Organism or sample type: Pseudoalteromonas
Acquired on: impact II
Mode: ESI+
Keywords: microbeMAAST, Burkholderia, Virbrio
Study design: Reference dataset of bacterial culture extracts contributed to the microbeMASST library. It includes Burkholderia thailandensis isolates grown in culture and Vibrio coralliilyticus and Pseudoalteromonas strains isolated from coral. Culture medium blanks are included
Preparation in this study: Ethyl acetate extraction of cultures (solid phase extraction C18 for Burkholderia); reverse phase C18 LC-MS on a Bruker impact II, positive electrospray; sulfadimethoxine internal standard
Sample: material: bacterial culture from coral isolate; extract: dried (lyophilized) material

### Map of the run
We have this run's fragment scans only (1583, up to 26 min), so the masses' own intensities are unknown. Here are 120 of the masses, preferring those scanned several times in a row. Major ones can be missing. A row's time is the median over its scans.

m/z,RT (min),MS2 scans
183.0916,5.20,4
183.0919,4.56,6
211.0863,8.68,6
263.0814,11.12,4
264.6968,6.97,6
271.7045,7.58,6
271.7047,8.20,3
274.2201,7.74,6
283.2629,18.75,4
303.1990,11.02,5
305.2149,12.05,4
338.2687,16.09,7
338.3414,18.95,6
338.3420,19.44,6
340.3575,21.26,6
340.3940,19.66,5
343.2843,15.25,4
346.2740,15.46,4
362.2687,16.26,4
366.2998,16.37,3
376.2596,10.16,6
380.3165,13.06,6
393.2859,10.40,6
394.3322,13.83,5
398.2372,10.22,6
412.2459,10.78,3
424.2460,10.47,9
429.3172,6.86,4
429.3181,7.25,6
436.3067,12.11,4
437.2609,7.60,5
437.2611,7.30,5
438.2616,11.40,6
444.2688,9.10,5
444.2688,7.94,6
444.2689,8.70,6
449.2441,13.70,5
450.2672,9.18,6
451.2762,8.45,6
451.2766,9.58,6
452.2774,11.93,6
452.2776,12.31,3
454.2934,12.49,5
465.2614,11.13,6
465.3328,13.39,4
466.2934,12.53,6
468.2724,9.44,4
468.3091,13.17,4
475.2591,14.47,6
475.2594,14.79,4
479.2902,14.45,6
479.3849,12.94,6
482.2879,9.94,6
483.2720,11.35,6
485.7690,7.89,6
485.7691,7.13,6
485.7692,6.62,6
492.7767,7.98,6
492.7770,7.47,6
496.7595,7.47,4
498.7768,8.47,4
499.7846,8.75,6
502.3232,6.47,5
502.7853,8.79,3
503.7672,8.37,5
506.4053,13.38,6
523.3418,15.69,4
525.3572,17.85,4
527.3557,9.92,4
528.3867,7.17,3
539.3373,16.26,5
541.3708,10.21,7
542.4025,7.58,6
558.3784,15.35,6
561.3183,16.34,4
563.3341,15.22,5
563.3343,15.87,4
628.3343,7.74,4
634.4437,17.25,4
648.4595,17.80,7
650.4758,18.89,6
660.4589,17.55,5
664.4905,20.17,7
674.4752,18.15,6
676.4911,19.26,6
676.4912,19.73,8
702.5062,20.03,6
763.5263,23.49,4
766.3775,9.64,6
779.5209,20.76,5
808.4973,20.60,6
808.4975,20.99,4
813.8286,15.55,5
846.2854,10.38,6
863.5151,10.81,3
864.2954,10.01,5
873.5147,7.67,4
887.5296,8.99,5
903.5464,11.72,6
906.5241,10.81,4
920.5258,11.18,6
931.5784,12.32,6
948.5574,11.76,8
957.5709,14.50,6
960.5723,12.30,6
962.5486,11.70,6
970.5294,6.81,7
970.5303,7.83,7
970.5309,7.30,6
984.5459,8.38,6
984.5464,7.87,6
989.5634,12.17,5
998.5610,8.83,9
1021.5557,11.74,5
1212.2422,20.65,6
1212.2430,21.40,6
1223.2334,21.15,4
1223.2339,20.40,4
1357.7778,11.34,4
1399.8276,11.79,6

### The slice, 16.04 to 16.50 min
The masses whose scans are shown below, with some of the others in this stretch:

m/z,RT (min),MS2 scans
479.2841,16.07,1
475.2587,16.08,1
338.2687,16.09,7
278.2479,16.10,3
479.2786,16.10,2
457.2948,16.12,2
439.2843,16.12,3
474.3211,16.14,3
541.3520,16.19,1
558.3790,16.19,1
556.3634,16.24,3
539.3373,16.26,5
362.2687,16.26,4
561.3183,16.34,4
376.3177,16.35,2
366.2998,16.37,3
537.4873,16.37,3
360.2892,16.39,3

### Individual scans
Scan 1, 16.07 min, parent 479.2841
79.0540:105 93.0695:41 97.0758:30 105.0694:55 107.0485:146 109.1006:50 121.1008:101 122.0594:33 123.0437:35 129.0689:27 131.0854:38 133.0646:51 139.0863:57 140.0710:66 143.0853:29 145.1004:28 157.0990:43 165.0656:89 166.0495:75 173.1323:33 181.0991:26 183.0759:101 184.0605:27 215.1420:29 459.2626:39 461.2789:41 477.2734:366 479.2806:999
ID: Fragments with one fitting formula: 173.1323 C13H17+, 143.0853 C11H11+, 140.0710 C7H10NO2+, 139.0863 C7H11N2O+, 131.0854 C10H11+, 123.0437 C7H7O2+, 121.1008 C9H13+, 109.1006 C8H13+, 105.0694 C8H9+, 97.0758 C5H9N2+, 93.0695 C7H9+, 79.0540 C6H7+.

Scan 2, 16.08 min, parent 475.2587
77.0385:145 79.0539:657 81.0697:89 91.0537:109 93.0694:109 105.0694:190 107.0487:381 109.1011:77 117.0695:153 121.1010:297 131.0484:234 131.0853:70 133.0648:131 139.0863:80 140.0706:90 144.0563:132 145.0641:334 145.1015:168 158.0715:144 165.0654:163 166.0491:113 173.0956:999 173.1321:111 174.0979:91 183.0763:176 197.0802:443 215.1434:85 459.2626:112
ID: Fragments with one fitting formula: 173.1321 C13H17+, 158.0715 C9H8N3+, 145.1015 C11H13+, 140.0706 C7H10NO2+, 139.0863 C7H11N2O+, 131.0853 C10H11+, 121.1010 C9H13+, 117.0695 C9H9+, 109.1011 C8H13+, 105.0694 C8H9+, 93.0694 C7H9+, 91.0537 C7H7+, 81.0697 C6H9+, 79.0539 C6H7+, 77.0385 C6H5+.

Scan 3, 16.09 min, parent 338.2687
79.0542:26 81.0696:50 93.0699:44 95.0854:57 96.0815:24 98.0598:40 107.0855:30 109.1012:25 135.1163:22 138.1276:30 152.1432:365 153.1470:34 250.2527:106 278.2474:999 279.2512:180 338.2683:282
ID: The ion is C20H36NO3+. Estimated probability 0.99.
Peaks:
  338.2683: C20H36NO3+ precursor
  278.2474: C18H32NO+
  250.2527: C17H32N+
  152.1432: C10H18N+
  95.0854: C7H11+
  93.0699: C7H9+
  81.0696: C6H9+

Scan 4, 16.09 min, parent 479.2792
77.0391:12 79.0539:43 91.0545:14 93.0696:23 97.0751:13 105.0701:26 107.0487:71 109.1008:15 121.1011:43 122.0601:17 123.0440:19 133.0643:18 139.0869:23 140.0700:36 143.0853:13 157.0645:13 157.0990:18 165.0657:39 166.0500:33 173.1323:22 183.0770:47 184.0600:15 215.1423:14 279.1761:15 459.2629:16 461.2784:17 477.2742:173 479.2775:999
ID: Fragments with one fitting formula: 173.1323 C13H17+, 143.0853 C11H11+, 139.0869 C7H11N2O+, 123.0440 C7H7O2+, 122.0601 C7H8NO+, 121.1011 C9H13+, 109.1008 C8H13+, 105.0701 C8H9+, 93.0696 C7H9+, 91.0545 C7H7+, 79.0539 C6H7+, 77.0391 C6H5+.

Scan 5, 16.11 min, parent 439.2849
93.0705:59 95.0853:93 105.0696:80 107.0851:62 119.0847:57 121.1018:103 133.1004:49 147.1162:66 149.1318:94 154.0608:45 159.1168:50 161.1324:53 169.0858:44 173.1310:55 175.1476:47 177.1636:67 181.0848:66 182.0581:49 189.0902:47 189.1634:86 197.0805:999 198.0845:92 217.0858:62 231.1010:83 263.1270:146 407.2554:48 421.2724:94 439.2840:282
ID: Tentative formulas, best first: C28H39O4+, score 0.89. If C28H39O4+: peaks explained: 421.2724 C28H37O3+, 263.1270 C15H19O4+, 231.1010 C14H15O3+, 217.0858 C13H13O3+, 197.0805 C10H13O4+, 189.1634 C14H21+, 189.0902 C12H13O2+, 177.1636 C13H21+, 175.1476 C13H19+, 169.0858 C9H13O3+, 161.1324 C12H17+, 159.1168 C12H15+, 149.1318 C11H17+, 147.1162 C11H15+, 133.1004 C10H13+, 121.1018 C9H13+, 119.0847 C9H11+, 107.0851 C8H11+, 105.0696 C8H9+, 95.0853 C7H11+, 93.0705 C7H9+.

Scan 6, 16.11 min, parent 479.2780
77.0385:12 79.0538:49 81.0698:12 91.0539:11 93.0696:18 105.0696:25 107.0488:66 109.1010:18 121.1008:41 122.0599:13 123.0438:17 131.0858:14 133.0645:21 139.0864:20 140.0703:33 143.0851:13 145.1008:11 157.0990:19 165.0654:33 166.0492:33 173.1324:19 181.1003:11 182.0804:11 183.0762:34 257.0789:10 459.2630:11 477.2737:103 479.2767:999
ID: Tentative composition C28H40NaO5+. Another ion of the same compound would help confirm this. Estimated probability 0.73.
Peaks:
  257.0789: C13H14NaO4+
  181.1003: C14H13+
  173.1324: C13H17+
  145.1008: C11H13+
  143.0851: C11H11+
  133.0645: C9H9O+
  131.0858: C10H11+
  123.0438: C7H7O2+
  121.1008: C9H13+
  109.1010: C8H13+
  107.0488: C7H7O+
  105.0696: C8H9+
  93.0696: C7H9+
  91.0539: C7H7+
  81.0698: C6H9+
  79.0538: C6H7+
  77.0385: C6H5+

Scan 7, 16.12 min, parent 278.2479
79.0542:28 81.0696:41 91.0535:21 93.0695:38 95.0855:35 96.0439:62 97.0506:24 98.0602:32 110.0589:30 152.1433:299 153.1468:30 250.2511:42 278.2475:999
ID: The ion is C18H32NO+. Estimated probability 0.98.
Peaks:
  278.2475: C18H32NO+ precursor
  152.1433: C10H18N+
  98.0602: C5H8NO+
  96.0439: C5H6NO+
  95.0855: C7H11+
  93.0695: C7H9+
  91.0535: C7H7+
  81.0696: C6H9+
  79.0542: C6H7+

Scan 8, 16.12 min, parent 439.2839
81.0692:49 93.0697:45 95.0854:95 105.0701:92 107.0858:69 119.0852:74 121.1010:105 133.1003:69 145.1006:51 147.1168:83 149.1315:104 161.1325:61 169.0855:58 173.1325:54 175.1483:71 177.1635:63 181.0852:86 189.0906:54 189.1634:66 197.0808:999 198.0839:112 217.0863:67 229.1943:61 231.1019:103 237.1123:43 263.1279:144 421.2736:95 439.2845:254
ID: Tentative composition C28H39O4+. This spectrum alone may not be enough to confirm it. Estimated probability 0.54.
Peaks:
  439.2845: C28H39O4+ precursor
  421.2736: C28H37O3+
  263.1279: C15H19O4+
  237.1123: C13H17O4+
  231.1019: C14H15O3+
  229.1943: C17H25+
  217.0863: C13H13O3+
  197.0808: C10H13O4+
  189.1634: C14H21+
  189.0906: C12H13O2+
  181.0852: C10H13O3+
  177.1635: C13H21+
  175.1483: C13H19+
  173.1325: C13H17+
  169.0855: C9H13O3+
  161.1325: C12H17+
  149.1315: C11H17+
  147.1168: C11H15+
  145.1006: C11H13+
  133.1003: C10H13+
  121.1010: C9H13+
  119.0852: C9H11+
  107.0858: C8H11+
  105.0701: C8H9+
  95.0854: C7H11+
  93.0697: C7H9+
  81.0692: C6H9+

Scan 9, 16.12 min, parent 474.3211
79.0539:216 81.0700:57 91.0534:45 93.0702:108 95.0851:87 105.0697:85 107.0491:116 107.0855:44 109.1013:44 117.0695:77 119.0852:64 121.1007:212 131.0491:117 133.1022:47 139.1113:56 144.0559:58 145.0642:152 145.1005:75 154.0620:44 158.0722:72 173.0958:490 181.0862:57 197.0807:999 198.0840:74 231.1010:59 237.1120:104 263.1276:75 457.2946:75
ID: Tentative composition C28H44NO5+. Estimated probability 0.78.
Peaks:
  457.2946: C28H41O5+
  263.1276: C15H19O4+
  237.1120: C13H17O4+
  231.1010: C14H15O3+
  197.0807: C10H13O4+
  181.0862: C10H13O3+
  173.0958: C12H13O+
  145.1005: C11H13+
  145.0642: C10H9O+
  139.1113: C9H15O+
  131.0491: C9H7O+
  121.1007: C9H13+
  119.0852: C9H11+
  117.0695: C9H9+
  109.1013: C8H13+
  107.0855: C8H11+
  107.0491: C7H7O+
  105.0697: C8H9+
  95.0851: C7H11+
  93.0702: C7H9+
  91.0534: C7H7+
  81.0700: C6H9+
  79.0539: C6H7+

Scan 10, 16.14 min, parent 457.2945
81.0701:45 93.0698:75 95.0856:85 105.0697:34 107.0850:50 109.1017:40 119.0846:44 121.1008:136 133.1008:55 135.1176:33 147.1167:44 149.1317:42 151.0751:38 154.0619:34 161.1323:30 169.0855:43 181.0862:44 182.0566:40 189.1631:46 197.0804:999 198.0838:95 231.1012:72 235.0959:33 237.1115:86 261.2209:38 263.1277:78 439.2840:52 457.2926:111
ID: Tentative composition C28H41O5+. Another ion of the same compound would help confirm this. Estimated probability 0.75.
Peaks:
  457.2926: C28H41O5+ precursor
  439.2840: C28H39O4+
  263.1277: C15H19O4+
  237.1115: C13H17O4+
  231.1012: C14H15O3+
  197.0804: C10H13O4+
  189.1631: C14H21+
  181.0862: C10H13O3+
  169.0855: C9H13O3+
  149.1317: C11H17+
  147.1167: C11H15+
  133.1008: C10H13+
  121.1008: C9H13+
  119.0846: C9H11+
  109.1017: C8H13+
  107.0850: C8H11+
  95.0856: C7H11+
  93.0698: C7H9+
  81.0701: C6H9+

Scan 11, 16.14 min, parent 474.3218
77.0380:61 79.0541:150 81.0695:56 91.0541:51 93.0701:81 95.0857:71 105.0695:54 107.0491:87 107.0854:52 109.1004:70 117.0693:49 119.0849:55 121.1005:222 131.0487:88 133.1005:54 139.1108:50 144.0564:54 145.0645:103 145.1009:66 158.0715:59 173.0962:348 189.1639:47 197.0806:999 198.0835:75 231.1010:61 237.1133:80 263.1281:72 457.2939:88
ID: C28H44NO5+; most likely C28H40O5 as [M+NH4]+. No structure assigned. Estimated probability 0.76.
Peaks:
  457.2939: C28H41O5+
  263.1281: C15H19O4+
  231.1010: C14H15O3+
  197.0806: C10H13O4+
  189.1639: C14H21+
  173.0962: C12H13O+
  145.1009: C11H13+
  145.0645: C10H9O+
  139.1108: C9H15O+
  133.1005: C10H13+
  131.0487: C9H7O+
  121.1005: C9H13+
  119.0849: C9H11+
  117.0693: C9H9+
  109.1004: C8H13+
  107.0854: C8H11+
  107.0491: C7H7O+
  105.0695: C8H9+
  95.0857: C7H11+
  93.0701: C7H9+
  91.0541: C7H7+
  81.0695: C6H9+
  79.0541: C6H7+
  77.0380: C6H5+

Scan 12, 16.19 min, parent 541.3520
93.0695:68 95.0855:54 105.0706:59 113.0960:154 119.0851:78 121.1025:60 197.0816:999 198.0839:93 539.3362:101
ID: C33H49O6+; most likely C33H48O6 as [M+H]+. No structure assigned. Estimated probability 0.75.
Peaks:
  197.0816: C10H13O4+
  119.0851: C9H11+
  113.0960: C7H13O+
  105.0706: C8H9+
  95.0855: C7H11+
  93.0695: C7H9+

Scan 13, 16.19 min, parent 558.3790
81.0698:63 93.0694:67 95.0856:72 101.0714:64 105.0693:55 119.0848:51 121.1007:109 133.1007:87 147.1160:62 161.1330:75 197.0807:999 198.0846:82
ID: Appears at about the same time as scan 12, and the two masses fit one molecule, C33H48O6, as [M+H]+ there and [M+NH4]+ here. That would make the ion C33H52NO6+.
Peaks:
  197.0807: C10H13O4+
  161.1330: C12H17+
  147.1160: C11H15+
  133.1007: C10H13+
  121.1007: C9H13+
  119.0848: C9H11+
  105.0693: C8H9+
  95.0856: C7H11+
  93.0694: C7H9+
  81.0698: C6H9+

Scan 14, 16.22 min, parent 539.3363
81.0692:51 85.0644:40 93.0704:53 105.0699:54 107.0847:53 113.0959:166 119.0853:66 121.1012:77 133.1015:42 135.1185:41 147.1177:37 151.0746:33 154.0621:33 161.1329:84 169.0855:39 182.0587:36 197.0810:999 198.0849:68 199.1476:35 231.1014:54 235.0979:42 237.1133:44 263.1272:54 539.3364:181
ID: Tentative composition C33H47O6+. Estimated probability 0.51.
Peaks:
  539.3364: C33H47O6+ precursor
  263.1272: C15H19O4+
  231.1014: C14H15O3+
  197.0810: C10H13O4+
  161.1329: C12H17+
  133.1015: C10H13+
  121.1012: C9H13+
  119.0853: C9H11+
  113.0959: C7H13O+
  107.0847: C8H11+
  105.0699: C8H9+
  93.0704: C7H9+
  85.0644: C5H9O+
  81.0692: C6H9+

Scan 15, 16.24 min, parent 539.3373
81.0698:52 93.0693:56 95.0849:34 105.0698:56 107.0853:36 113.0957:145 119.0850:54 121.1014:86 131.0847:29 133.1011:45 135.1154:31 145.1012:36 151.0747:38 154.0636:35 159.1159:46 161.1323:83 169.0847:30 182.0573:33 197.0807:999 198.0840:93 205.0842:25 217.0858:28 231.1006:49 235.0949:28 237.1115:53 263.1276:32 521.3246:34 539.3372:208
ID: Tentative composition C33H47O6+. Estimated probability 0.51.
Peaks:
  539.3372: C33H47O6+ precursor
  237.1115: C13H17O4+
  231.1006: C14H15O3+
  197.0807: C10H13O4+
  161.1323: C12H17+
  159.1159: C12H15+
  133.1011: C10H13+
  121.1014: C9H13+
  119.0850: C9H11+
  113.0957: C7H13O+
  105.0698: C8H9+
  93.0693: C7H9+
  81.0698: C6H9+

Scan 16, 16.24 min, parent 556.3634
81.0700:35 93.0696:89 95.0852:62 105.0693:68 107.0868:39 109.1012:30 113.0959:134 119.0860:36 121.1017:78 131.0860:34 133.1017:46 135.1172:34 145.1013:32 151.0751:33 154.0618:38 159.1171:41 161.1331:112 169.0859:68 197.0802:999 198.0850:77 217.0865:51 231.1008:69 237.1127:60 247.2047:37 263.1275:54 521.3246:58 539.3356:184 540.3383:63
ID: The ion is C33H50NO6+. Estimated probability 0.97.
Peaks:
  539.3356: C33H47O6+
  521.3246: C33H45O5+
  263.1275: C15H19O4+
  237.1127: C13H17O4+
  231.1008: C14H15O3+
  217.0865: C13H13O3+
  197.0802: C10H13O4+
  169.0859: C9H13O3+
  161.1331: C12H17+
  159.1171: C12H15+
  133.1017: C10H13+
  121.1017: C9H13+
  113.0959: C7H13O+
  105.0693: C8H9+
  95.0852: C7H11+
  93.0696: C7H9+

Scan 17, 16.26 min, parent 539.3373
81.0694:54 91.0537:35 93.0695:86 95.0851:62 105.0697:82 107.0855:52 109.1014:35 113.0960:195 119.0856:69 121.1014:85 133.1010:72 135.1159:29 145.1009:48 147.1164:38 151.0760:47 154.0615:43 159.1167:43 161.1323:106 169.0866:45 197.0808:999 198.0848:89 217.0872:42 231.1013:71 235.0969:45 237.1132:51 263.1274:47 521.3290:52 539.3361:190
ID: Tentative composition C33H47O6+. Estimated probability 0.51.
Peaks:
  539.3361: C33H47O6+ precursor
  263.1274: C15H19O4+
  235.0969: C13H15O4+
  231.1013: C14H15O3+
  197.0808: C10H13O4+
  169.0866: C9H13O3+
  161.1323: C12H17+
  159.1167: C12H15+
  151.0760: C9H11O2+
  145.1009: C11H13+
  133.1010: C10H13+
  121.1014: C9H13+
  119.0856: C9H11+
  113.0960: C7H13O+
  107.0855: C8H11+
  105.0697: C8H9+
  95.0851: C7H11+
  93.0695: C7H9+
  81.0694: C6H9+

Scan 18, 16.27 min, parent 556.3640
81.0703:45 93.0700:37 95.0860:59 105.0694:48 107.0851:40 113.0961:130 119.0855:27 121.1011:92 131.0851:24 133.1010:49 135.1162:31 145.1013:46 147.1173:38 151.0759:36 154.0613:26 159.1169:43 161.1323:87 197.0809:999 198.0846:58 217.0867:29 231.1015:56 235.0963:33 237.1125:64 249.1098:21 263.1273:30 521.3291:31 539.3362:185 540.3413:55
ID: C33H50NO6+; most likely C33H46O6 as [M+NH4]+. No structure assigned. Estimated probability 0.86.
Peaks:
  539.3362: C33H47O6+
  237.1125: C13H17O4+
  231.1015: C14H15O3+
  197.0809: C10H13O4+
  161.1323: C12H17+
  159.1169: C12H15+
  145.1013: C11H13+
  133.1010: C10H13+
  121.1011: C9H13+
  113.0961: C7H13O+
  105.0694: C8H9+
  95.0860: C7H11+
  81.0703: C6H9+

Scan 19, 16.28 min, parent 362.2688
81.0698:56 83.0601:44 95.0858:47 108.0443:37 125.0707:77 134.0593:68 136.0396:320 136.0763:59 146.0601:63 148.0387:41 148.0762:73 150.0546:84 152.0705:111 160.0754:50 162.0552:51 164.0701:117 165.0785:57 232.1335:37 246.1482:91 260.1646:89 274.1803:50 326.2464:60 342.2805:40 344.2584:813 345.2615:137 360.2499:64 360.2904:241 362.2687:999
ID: The ion is C22H36NO3+. Estimated probability 0.99.
Peaks:
  362.2687: C22H36NO3+ precursor
  344.2584: C22H34NO2+
  274.1803: C17H24NO2+
  260.1646: C16H22NO2+
  246.1482: C15H20NO2+
  232.1335: C14H18NO2+
  164.0701: C9H10NO2+
  162.0552: C9H8NO2+
  160.0754: C10H10NO+
  152.0705: C8H10NO2+
  150.0546: C8H8NO2+
  148.0762: C9H10NO+
  148.0387: C8H6NO2+
  146.0601: C9H8NO+
  136.0763: C8H10NO+
  136.0396: C7H6NO2+
  134.0593: C8H8NO+
  108.0443: C6H6NO+
  95.0858: C7H11+
  81.0698: C6H9+

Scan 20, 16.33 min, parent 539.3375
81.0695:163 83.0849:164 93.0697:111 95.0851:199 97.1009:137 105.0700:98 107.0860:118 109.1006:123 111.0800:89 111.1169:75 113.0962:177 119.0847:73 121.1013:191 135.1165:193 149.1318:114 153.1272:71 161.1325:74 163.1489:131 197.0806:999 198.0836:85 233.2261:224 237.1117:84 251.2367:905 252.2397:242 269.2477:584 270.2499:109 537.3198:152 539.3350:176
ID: Elutes with scan 18, and the two masses fit one molecule, C33H46O6, as [M+NH4]+ there and [M+H]+ here. So this ion is probably C33H47O6+.
Peaks:
  539.3350: C33H47O6+ precursor
  269.2477: C17H33O2+
  251.2367: C17H31O+
  237.1117: C13H17O4+
  233.2261: C17H29+
  197.0806: C10H13O4+
  163.1489: C12H19+
  161.1325: C12H17+
  153.1272: C10H17O+
  149.1318: C11H17+
  135.1165: C10H15+
  121.1013: C9H13+
  119.0847: C9H11+
  113.0962: C7H13O+
  111.1169: C8H15+
  111.0800: C7H11O+
  109.1006: C8H13+
  107.0860: C8H11+
  105.0700: C8H9+
  97.1009: C7H13+
  95.0851: C7H11+
  93.0697: C7H9+
  83.0849: C6H11+
  81.0695: C6H9+

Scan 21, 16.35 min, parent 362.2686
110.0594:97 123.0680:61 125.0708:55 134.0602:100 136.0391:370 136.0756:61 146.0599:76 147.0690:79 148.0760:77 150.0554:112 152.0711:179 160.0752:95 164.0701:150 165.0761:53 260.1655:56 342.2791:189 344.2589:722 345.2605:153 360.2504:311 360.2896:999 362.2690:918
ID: The ion is C22H36NO3+.

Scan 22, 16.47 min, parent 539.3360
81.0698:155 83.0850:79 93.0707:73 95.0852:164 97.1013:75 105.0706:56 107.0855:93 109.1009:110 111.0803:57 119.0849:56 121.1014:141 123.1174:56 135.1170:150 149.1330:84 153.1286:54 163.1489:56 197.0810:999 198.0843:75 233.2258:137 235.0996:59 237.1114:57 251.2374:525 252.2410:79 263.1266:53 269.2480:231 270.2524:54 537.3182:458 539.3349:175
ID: This mass peaks at the same time as that of scan 18, and together they fit one molecule, C33H46O6, as [M+NH4]+ there and [M+H]+ here. Going by this scan only: Fragments with one fitting formula: 149.1330 C11H17+, 135.1170 C10H15+, 123.1174 C9H15+, 121.1014 C9H13+, 119.0849 C9H11+, 111.0803 C7H11O+, 109.1009 C8H13+, 107.0855 C8H11+, 97.1013 C7H13+, 95.0852 C7H11+, 83.0850 C6H11+, 81.0698 C6H9+.

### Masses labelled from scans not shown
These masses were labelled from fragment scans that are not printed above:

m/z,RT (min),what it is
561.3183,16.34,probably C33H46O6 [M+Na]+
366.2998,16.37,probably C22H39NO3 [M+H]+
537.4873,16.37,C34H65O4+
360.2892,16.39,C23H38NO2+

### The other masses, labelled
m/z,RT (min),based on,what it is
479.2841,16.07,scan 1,unassigned
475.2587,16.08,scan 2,unassigned
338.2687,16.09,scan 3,C20H36NO3+
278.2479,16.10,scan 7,C18H32NO+
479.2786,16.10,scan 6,tentatively C28H40NaO5+
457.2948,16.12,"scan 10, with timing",probably [M+H]+ of the molecule that gives 474.3211 (C28H40O5)
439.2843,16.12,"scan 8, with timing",probably [M+H-H2O]+ of the molecule that gives 474.3211 (C28H40O5)
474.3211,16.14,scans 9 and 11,probably C28H40O5 [M+NH4]+
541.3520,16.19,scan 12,probably C33H48O6 [M+H]+
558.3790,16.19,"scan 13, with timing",probably [M+NH4]+ of the molecule that gives 541.3520 (C33H48O6)
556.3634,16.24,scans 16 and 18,probably C33H46O6 [M+NH4]+
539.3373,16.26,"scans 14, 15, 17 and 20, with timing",probably [M+H]+ of the molecule that gives 556.3634 (C33H46O6)
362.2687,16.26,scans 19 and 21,C22H36NO3+
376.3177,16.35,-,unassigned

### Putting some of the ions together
- At 16.14 min, 3 masses probably come from one molecule, C28H40O5: 474.3211 [M+NH4]+, 457.2948 [M+H]+ and 439.2843 [M+H-H2O]+.
- At 16.19 min, 2 masses probably come from one molecule, C33H48O6: 541.3520 [M+H]+ and 558.3790 [M+NH4]+.
- At 16.24 min, 2 masses probably come from one molecule, C33H46O6: 556.3634 [M+NH4]+ and 539.3373 [M+H]+.